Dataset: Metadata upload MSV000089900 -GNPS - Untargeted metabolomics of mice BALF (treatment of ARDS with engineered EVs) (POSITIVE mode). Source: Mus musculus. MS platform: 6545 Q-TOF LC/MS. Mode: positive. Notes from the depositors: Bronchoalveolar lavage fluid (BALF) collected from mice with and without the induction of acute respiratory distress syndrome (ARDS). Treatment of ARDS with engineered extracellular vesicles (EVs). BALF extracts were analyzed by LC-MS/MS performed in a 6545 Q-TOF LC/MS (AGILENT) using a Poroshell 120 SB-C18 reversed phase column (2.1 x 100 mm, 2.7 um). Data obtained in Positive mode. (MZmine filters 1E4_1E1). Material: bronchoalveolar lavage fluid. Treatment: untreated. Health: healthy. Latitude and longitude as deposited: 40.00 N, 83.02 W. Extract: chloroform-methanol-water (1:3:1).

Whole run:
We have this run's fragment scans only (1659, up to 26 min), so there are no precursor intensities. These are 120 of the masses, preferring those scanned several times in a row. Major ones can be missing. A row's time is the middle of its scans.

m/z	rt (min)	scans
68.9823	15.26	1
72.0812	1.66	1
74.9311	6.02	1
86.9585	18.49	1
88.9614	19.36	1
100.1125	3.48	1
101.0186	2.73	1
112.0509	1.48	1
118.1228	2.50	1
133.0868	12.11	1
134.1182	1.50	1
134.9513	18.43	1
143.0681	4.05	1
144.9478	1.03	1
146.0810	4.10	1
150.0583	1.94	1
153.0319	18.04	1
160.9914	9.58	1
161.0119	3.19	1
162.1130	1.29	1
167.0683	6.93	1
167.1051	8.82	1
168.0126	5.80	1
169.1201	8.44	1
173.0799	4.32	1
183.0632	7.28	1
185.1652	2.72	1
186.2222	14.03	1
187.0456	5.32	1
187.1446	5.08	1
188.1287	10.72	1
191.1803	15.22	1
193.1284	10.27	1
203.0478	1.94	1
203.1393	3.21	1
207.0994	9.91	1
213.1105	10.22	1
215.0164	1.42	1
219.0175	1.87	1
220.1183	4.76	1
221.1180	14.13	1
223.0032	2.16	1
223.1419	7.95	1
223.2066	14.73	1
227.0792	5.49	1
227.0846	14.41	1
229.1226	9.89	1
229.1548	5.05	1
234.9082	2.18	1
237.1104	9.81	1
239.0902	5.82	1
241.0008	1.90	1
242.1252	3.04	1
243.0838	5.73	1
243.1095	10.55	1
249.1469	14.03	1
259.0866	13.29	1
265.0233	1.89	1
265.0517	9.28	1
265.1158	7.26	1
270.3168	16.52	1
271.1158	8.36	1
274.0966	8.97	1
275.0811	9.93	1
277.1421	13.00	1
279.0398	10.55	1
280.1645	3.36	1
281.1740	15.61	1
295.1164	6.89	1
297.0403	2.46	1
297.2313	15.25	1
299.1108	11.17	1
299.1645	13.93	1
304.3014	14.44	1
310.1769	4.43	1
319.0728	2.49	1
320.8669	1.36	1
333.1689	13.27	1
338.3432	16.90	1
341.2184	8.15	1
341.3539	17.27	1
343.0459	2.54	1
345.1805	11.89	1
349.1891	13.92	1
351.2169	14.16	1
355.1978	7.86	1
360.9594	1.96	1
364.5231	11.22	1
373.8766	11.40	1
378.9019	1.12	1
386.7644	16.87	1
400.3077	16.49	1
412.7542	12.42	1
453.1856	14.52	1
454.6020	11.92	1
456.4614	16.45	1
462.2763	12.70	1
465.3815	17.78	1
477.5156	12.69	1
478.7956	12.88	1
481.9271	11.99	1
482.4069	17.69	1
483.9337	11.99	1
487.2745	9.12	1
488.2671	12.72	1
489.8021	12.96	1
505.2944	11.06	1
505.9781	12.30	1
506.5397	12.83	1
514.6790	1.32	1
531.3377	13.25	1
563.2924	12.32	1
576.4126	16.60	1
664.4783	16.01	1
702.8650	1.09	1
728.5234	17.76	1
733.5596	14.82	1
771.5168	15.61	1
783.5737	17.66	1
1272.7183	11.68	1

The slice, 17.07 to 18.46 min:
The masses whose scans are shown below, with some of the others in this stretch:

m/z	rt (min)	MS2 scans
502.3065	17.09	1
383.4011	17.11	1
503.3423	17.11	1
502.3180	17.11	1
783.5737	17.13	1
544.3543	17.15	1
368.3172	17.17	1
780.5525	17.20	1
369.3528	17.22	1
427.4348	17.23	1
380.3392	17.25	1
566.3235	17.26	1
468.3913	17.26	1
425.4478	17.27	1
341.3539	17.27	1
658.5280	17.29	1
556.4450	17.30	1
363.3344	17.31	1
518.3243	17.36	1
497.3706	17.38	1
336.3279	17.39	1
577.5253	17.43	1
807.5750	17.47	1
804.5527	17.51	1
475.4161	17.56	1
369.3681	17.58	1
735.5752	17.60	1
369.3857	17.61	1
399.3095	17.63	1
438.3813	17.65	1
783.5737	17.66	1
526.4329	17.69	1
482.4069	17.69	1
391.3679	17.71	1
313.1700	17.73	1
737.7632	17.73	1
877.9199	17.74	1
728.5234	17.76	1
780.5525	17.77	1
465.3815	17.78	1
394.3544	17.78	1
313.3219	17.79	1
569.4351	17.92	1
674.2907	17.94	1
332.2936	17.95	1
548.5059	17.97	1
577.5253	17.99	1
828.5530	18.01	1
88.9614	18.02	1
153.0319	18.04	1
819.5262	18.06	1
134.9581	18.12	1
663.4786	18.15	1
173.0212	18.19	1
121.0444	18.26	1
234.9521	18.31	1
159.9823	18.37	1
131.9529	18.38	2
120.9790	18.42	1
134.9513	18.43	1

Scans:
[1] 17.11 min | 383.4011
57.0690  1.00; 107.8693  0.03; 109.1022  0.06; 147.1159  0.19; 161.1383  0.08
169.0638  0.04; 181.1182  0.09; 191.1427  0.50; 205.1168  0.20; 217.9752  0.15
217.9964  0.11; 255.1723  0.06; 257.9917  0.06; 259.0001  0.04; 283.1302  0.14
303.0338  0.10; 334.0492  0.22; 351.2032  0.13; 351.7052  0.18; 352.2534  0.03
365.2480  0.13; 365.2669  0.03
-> Tentative composition C24H51N2O+.

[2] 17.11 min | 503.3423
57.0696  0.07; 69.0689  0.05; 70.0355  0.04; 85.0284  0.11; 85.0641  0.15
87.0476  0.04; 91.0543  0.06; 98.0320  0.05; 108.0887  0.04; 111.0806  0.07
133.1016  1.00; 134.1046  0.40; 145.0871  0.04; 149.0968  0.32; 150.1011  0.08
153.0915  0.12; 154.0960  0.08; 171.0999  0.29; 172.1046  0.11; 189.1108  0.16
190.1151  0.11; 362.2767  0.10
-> No formula scored well. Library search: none.

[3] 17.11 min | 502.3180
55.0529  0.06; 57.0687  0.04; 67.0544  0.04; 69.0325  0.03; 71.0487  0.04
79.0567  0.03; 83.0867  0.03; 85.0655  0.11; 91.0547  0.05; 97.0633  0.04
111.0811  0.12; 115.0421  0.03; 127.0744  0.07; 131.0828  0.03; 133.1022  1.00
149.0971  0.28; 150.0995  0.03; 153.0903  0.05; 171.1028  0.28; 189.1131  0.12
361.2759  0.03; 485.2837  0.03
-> Likely CCCc1ccc(C2OC(C(O)CO)C3OC(c4ccc(CCC)cc4)OC(CCC)C3O2)cc1 (C29H40O6, [M+NH4]+). Class: Benzene and substituted derivatives.
Assigned peaks: 57.0687: C4H9+ | 67.0544: C5H7+ | 71.0487: C4H7O+ | 85.0655: C5H9O+ | 91.0547: C7H7+ benzyl/tropylium | 111.0811: C7H11O+ | 127.0744: C7H11O2+ | 133.1022: C10H13+ | 149.0971: C10H13O+ | 153.0903: C9H13O2+ | 171.1028: C9H15O3+ | 189.1131: C9H17O4+
Candidates for C29H40O6 [M+NH4]+, with the chance of each: CCCc1ccc(C2OC(C(O)CO)C3OC(c4ccc(CCC)cc4)OC(CCC)C3O2)cc1: 0.78 | none of these: 0.22

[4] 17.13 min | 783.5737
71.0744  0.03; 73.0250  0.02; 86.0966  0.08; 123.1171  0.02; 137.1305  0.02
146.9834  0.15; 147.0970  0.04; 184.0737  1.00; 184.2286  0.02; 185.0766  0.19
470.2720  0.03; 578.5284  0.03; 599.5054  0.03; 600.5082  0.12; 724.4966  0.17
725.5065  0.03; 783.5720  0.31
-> Tentative composition C42H82NNaO8P+. The selected precursor is its M+1 isotope peak.

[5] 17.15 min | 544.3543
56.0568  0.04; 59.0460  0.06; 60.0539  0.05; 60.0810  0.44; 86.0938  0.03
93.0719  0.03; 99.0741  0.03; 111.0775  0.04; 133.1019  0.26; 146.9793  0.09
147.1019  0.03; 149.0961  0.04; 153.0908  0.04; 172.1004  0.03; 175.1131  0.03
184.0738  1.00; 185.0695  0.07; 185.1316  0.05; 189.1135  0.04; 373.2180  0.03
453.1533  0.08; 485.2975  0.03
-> No formula scored well. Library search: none.

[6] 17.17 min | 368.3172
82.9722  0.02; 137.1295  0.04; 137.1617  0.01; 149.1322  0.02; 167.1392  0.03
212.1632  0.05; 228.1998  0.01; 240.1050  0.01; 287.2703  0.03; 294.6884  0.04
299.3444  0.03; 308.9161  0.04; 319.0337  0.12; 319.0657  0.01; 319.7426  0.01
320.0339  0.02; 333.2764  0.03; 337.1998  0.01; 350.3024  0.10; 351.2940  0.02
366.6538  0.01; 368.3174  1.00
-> Tentative composition C22H42NO3+.

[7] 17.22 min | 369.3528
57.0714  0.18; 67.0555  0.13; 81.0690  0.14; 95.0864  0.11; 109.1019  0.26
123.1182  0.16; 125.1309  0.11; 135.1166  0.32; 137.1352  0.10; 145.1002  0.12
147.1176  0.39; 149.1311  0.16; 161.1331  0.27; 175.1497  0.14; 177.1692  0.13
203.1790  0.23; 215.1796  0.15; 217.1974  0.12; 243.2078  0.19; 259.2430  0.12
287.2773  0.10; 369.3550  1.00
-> No formula scored well. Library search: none.

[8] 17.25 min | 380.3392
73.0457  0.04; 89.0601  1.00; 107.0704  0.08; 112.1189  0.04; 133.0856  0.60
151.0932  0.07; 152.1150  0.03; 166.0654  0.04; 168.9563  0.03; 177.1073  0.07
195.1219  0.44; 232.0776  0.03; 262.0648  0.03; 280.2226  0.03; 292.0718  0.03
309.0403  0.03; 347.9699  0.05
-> Tentatively 3,6,9,12-Tetraoxatetracosan-1-ol, CCCCCCCCCCCCOCCOCCOCCOCCO or a related isomer (C20H42O5, [M+NH4]+). Class: Organooxygen compounds.
Assigned peaks: 107.0704: C4H11O3+ | 195.1219: C8H19O5+

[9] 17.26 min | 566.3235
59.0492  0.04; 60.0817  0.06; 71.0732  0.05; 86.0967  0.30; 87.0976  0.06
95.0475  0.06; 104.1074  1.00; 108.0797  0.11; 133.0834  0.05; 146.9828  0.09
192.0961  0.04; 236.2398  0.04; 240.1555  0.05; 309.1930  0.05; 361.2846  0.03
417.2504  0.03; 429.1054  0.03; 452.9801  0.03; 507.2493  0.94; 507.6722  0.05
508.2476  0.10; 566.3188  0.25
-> Likely the lipid LPC 20:4 (C28H50NO7P, [M+Na]+).
Assigned peaks: 60.0817: C3H10N+ | 86.0967: C5H12N+ | 95.0475: C4H8NaO+ | 104.1074: C5H14NO+ | 108.0797: C7H10N+ | 146.9828: C2H5NaO4P+ | 240.1555: C11H23NNaO3+ | 507.2493: C25H41NaO7P+ | 566.3188: C28H50NNaO7P+ precursor

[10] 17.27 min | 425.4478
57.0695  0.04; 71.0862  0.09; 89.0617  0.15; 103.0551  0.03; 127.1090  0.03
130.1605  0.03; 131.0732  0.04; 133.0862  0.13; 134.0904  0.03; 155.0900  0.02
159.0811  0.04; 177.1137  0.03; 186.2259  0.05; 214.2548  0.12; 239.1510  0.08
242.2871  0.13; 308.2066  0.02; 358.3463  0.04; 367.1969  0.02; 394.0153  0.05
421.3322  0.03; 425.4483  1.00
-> Composition C27H57N2O+; not identified further. A better scan would help confirm this.

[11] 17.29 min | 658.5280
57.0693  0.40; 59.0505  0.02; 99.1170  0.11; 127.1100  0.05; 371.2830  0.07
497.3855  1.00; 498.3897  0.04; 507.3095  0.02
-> Ion C37H72NO8+, likely [M+NH4]+ of C37H68O8; structure open.
Assigned peaks: 57.0693: C4H9+ | 99.1170: C7H15+ | 497.3855: C29H53O6+
Candidates for C37H68O8 [M+NH4]+, with the chance of each: CCCCC(CC)C(=O)OCC(COC(=O)C(CC)CCCC)(COC(=O)C(CC)CCCC)COC(=O)C(CC)CCCC: 0.43 | CCCC(CCC)C(=O)OCC(COC(=O)C(CCC)CCC)(COC(=O)C(CCC)CCC)COC(=O)C(CCC)CCC: 0.13 | CC(C)C(C(=O)OCC(COC(=O)C(C(C)C)C(C)C)(COC(=O)C(C(C)C)C(C)C)COC(=O)C(C(C)C)C(C)C)C(C)C: 0.05 | [3-octanoyloxy-2,2-bis(octanoyloxymethyl)propyl] octanoate, CCCCCCCC(=O)OCC(COC(=O)CCCCCCC)(COC(=O)CCCCCCC)COC(=O)CCCCCCC: 0.04 | none of these: 0.35

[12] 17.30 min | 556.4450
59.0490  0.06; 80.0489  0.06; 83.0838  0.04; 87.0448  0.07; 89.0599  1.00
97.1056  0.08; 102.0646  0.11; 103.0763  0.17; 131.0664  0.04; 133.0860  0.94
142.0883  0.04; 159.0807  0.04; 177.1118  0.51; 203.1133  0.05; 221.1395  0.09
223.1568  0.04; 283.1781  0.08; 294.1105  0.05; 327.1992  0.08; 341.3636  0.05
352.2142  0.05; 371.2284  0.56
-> Likely Octaethylene glycol monododecyl ether, CCCCCCCCCCCCOCCOCCOCCOCCOCCOCCOCCOCCO or a close isomer (C28H58O9, [M+NH4]+). Class: Organooxygen compounds.
Assigned peaks: 59.0490: C3H7O+ | 87.0448: C4H7O2+ | 89.0599: C4H9O2+ | 103.0763: C5H11O2+ | 133.0860: C6H13O3+ | 159.0807: C11H11O+ | 177.1118: C8H17O4+ | 221.1395: C10H21O5+ | 327.1992: C14H31O8+ | 371.2284: C16H35O9+

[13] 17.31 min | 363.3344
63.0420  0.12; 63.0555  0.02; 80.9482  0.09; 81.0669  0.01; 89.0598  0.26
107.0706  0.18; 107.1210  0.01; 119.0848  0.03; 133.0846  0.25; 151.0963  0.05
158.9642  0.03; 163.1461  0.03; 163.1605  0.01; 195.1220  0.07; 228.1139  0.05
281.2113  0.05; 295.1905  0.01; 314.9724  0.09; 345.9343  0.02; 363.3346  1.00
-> Composition C21H44N2NaO+; not identified further. This ion alone may not settle the call.

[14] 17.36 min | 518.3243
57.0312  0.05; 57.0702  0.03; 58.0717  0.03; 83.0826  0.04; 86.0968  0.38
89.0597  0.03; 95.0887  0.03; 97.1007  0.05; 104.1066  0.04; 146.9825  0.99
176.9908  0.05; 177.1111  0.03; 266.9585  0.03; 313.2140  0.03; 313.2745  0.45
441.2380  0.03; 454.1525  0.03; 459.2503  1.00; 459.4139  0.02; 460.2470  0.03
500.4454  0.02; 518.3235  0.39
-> A weak lead: LPC 16:0, C24H50NO7P, [M+Na]+.
Assigned peaks: 86.0968: C5H12N+ | 97.1007: C7H13+ | 146.9825: C2H5NaO4P+ | 313.2745: C19H37O3+ | 459.2503: C21H41NaO7P+ | 518.3235: C24H50NNaO7P+ precursor

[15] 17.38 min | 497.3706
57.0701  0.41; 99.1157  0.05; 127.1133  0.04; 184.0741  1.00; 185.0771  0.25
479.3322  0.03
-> No formula scored well. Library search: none.

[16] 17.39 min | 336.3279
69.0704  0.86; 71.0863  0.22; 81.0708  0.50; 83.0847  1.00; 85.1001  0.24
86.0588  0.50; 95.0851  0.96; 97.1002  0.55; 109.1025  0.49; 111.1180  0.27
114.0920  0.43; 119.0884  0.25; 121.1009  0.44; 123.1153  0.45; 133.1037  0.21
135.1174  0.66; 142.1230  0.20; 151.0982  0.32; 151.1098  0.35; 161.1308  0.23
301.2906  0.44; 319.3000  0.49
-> Composition C22H42NO+; not identified further.
Assigned peaks: 69.0704: C5H9+ | 71.0863: C5H11+ | 81.0708: C6H9+ | 83.0847: C6H11+ | 85.1001: C6H13+ | 86.0588: C4H8NO+ | 95.0851: C7H11+ | 97.1002: C7H13+ | 111.1180: C8H15+ | 114.0920: C6H12NO+ | 121.1009: C9H13+ | 135.1174: C10H15+ | 142.1230: C8H16NO+ | 301.2906: C22H37+ | 319.3000: C22H39O+

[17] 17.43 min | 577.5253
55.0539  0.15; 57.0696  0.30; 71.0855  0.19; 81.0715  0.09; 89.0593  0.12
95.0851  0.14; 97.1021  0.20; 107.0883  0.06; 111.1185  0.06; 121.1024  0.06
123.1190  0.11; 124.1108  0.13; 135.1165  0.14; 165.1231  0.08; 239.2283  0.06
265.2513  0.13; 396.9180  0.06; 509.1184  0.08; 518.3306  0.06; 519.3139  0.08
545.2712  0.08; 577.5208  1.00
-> No formula scored well. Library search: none.

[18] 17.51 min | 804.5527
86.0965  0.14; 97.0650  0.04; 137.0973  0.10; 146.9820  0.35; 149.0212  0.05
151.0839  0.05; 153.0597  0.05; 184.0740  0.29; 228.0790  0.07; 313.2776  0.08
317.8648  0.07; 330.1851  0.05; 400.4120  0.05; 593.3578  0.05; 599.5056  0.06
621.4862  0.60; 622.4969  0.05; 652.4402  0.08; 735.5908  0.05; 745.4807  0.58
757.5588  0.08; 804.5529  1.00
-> Likely the lipid PC 36:4 (C44H80NO8P, [M+Na]+).
Assigned peaks: 86.0965: C5H12N+ | 97.0650: C6H9O+ | 137.0973: C9H13O+ | 146.9820: C2H5NaO4P+ | 149.0212: C6H6NaO3+ | 313.2776: C22H35N+• | 400.4120: C25H54NO2+ | 599.5056: C39H67O4+ | 745.4807: C41H71NaO8P+ | 804.5529: C44H80NNaO8P+ precursor

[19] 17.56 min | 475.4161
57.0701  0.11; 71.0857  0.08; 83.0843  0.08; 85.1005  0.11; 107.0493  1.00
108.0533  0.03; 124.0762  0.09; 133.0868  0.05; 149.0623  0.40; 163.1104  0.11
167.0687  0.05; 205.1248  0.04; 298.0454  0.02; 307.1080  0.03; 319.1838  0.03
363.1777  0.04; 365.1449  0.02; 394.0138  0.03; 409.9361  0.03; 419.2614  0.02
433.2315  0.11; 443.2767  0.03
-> Tentatively octadecyl 3-(3-tert-butyl-4-hydroxyphenyl)propanoate, CCCCCCCCCCCCCCCCCCOC(=O)CCc1ccc(O)c(C(C)(C)C)c1 or a related isomer (C31H54O3, [M+H]+). A better scan would help confirm this.
Assigned peaks: 57.0701: C4H9+ | 71.0857: C5H11+ | 83.0843: C6H11+ | 85.1005: C6H13+ | 107.0493: C7H7O+

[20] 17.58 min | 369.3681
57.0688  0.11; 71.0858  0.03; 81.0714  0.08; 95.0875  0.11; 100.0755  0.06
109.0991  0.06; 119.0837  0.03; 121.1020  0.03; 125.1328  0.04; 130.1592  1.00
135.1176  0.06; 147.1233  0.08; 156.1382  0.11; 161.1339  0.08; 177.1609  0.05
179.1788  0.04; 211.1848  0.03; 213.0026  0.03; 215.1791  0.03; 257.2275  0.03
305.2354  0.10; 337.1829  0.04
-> No formula scored well. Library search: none.

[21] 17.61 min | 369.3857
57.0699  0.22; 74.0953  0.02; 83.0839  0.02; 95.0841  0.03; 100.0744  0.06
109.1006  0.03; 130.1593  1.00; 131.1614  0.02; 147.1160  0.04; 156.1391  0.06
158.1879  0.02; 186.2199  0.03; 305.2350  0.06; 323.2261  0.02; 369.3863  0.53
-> Ion C23H49N2O+, likely [M+H]+ of C23H48N2O; structure open. Class: Organic carbonic acids and derivatives.
Assigned peaks: 57.0699: C4H9+ | 130.1593: C8H20N+ | 156.1391: C9H18NO+ | 369.3863: C23H49N2O+ precursor
Candidates for C23H48N2O [M+H]+, with the chance of each: CCCCCCCCCCCCCCNC(=O)N(CCCC)CCCC (in silico): 0.14 | none of these: 0.86

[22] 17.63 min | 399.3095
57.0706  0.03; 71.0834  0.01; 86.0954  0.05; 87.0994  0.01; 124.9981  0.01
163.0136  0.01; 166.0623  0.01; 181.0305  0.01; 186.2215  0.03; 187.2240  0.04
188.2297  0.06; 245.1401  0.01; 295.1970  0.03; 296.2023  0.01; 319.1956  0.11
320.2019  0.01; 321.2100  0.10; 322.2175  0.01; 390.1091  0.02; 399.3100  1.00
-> No formula scored well. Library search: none.

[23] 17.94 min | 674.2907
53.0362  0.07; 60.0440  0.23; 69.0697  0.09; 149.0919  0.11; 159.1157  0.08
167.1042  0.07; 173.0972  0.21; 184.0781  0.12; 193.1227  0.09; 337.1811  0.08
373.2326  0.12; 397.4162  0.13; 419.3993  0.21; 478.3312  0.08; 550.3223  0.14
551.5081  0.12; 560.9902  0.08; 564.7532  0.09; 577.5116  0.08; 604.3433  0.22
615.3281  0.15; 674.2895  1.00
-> No formula scored well. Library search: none.

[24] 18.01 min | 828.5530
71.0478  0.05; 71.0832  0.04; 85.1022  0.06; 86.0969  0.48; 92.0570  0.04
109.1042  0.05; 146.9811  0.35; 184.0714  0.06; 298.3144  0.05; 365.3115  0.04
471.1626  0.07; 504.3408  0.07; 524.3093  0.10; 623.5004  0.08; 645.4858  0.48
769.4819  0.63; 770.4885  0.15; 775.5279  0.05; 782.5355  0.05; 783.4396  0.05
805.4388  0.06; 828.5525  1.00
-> Ion C46H80NNaO8P+, likely [M+Na]+ of C46H80NO8P; structure open.
Assigned peaks: 85.1022: C6H13+ | 86.0969: C5H12N+ | 146.9811: C2H5NaO4P+ | 524.3093: C26H48NNaO6P+ | 769.4819: C43H71NaO8P+ | 770.4885: C43H72NaO8P+• | 828.5525: C46H80NNaO8P+ precursor

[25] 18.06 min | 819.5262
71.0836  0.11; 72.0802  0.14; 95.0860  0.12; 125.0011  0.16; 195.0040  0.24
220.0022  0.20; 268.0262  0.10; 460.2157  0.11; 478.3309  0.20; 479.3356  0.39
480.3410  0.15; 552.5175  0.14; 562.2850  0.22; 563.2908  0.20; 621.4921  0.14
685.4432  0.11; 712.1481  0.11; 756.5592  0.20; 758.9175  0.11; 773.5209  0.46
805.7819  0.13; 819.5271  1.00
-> Mass differences fit CH2O2 to 773.5209. No formula scored well. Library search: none.

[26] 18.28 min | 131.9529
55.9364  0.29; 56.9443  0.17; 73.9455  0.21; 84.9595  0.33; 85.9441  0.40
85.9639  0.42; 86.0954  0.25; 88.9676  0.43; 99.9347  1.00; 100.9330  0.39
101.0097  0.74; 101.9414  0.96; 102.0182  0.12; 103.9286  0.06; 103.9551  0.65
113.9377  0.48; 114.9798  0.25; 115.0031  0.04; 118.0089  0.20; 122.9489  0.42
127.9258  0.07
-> Reads as inorganic or metal-containing ion.

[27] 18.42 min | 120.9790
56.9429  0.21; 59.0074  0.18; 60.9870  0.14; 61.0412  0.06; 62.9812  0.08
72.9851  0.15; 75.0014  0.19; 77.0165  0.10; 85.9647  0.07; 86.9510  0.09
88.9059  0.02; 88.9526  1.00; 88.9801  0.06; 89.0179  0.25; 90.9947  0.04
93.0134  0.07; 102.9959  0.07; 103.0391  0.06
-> Mass differences fit CH4O to 88.9526. No formula scored well. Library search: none.

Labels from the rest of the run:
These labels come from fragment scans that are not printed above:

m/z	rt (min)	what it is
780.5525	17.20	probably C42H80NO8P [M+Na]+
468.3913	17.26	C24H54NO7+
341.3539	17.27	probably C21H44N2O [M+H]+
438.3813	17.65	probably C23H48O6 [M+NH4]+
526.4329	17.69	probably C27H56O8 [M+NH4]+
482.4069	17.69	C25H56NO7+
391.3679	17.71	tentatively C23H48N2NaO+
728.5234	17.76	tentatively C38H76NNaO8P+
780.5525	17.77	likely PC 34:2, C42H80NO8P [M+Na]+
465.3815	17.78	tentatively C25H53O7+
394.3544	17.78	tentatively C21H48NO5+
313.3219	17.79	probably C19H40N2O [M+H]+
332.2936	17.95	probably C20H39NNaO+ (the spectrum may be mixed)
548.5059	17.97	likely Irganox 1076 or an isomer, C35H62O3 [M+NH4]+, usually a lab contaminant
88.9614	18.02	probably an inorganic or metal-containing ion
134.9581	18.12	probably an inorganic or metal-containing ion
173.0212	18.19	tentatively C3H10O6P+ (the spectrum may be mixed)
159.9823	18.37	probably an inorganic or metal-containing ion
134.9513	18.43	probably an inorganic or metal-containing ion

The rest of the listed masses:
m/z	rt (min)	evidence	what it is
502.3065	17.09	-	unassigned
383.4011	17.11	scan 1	tentatively C24H51N2O+
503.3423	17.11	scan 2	unassigned
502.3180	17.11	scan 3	likely CCCc1ccc(C2OC(C(O)CO)C3OC(c4ccc(CCC)cc4)OC(CCC)C3O2)cc1, C29H40O6 [M+NH4]+
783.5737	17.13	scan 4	perhaps an isotope peak of C42H82NNaO8P+
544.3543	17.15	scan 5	unassigned
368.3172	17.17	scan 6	tentatively C22H42NO3+
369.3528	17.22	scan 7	unassigned
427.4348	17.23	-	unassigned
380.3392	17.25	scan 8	tentatively 3,6,9,12-Tetraoxatetracosan-1-ol or an isomer, C20H42O5 [M+NH4]+, usually a lab contaminant
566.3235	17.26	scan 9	likely LPC 20:4, C28H50NO7P [M+Na]+
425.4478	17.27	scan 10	probably C27H57N2O+
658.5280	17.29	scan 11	probably C37H68O8 [M+NH4]+
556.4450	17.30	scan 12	likely Octaethylene glycol monododecyl ether or an isomer, C28H58O9 [M+NH4]+, usually a lab contaminant
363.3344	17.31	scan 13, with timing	probably [M+Na]+ of the molecule that gives 341.3539 (C21H44N2O)
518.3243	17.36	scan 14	tentatively LPC 16:0, C24H50NO7P [M+Na]+
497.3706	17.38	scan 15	unassigned
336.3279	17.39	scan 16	C22H42NO+
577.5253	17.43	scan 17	unassigned
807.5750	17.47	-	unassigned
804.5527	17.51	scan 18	likely PC 36:4, C44H80NO8P [M+Na]+
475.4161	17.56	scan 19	tentatively octadecyl 3-(3-tert-butyl-4-hydroxyphenyl)propanoate or an isomer, C31H54O3 [M+H]+, usually a lab contaminant
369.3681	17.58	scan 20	unassigned
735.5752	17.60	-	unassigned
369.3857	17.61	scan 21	probably C23H48N2O [M+H]+
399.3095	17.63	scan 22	unassigned
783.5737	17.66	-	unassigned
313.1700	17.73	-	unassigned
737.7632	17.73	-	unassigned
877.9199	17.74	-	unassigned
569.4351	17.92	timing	probably [M+K]+ of the molecule that gives 548.5059 (likely Irganox 1076 or an isomer), usually a lab contaminant
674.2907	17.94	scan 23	unassigned
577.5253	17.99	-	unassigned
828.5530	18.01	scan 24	probably C46H80NO8P [M+Na]+
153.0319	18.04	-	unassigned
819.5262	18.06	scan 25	unassigned
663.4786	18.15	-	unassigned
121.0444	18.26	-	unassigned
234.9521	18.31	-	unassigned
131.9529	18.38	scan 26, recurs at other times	probably an inorganic or metal-containing ion (perhaps background, or a peak's tail)
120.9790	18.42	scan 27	unassigned

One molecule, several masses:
- At 17.27 min, 2 masses probably come from one molecule, C21H44N2O: 341.3539 [M+H]+ and 363.3344 [M+Na]+.
- At 17.97 min, 2 masses probably come from one molecule, likely Irganox 1076 or an isomer (C35H62O3), usually a lab contaminant: 548.5059 [M+NH4]+ and 569.4351 [M+K]+.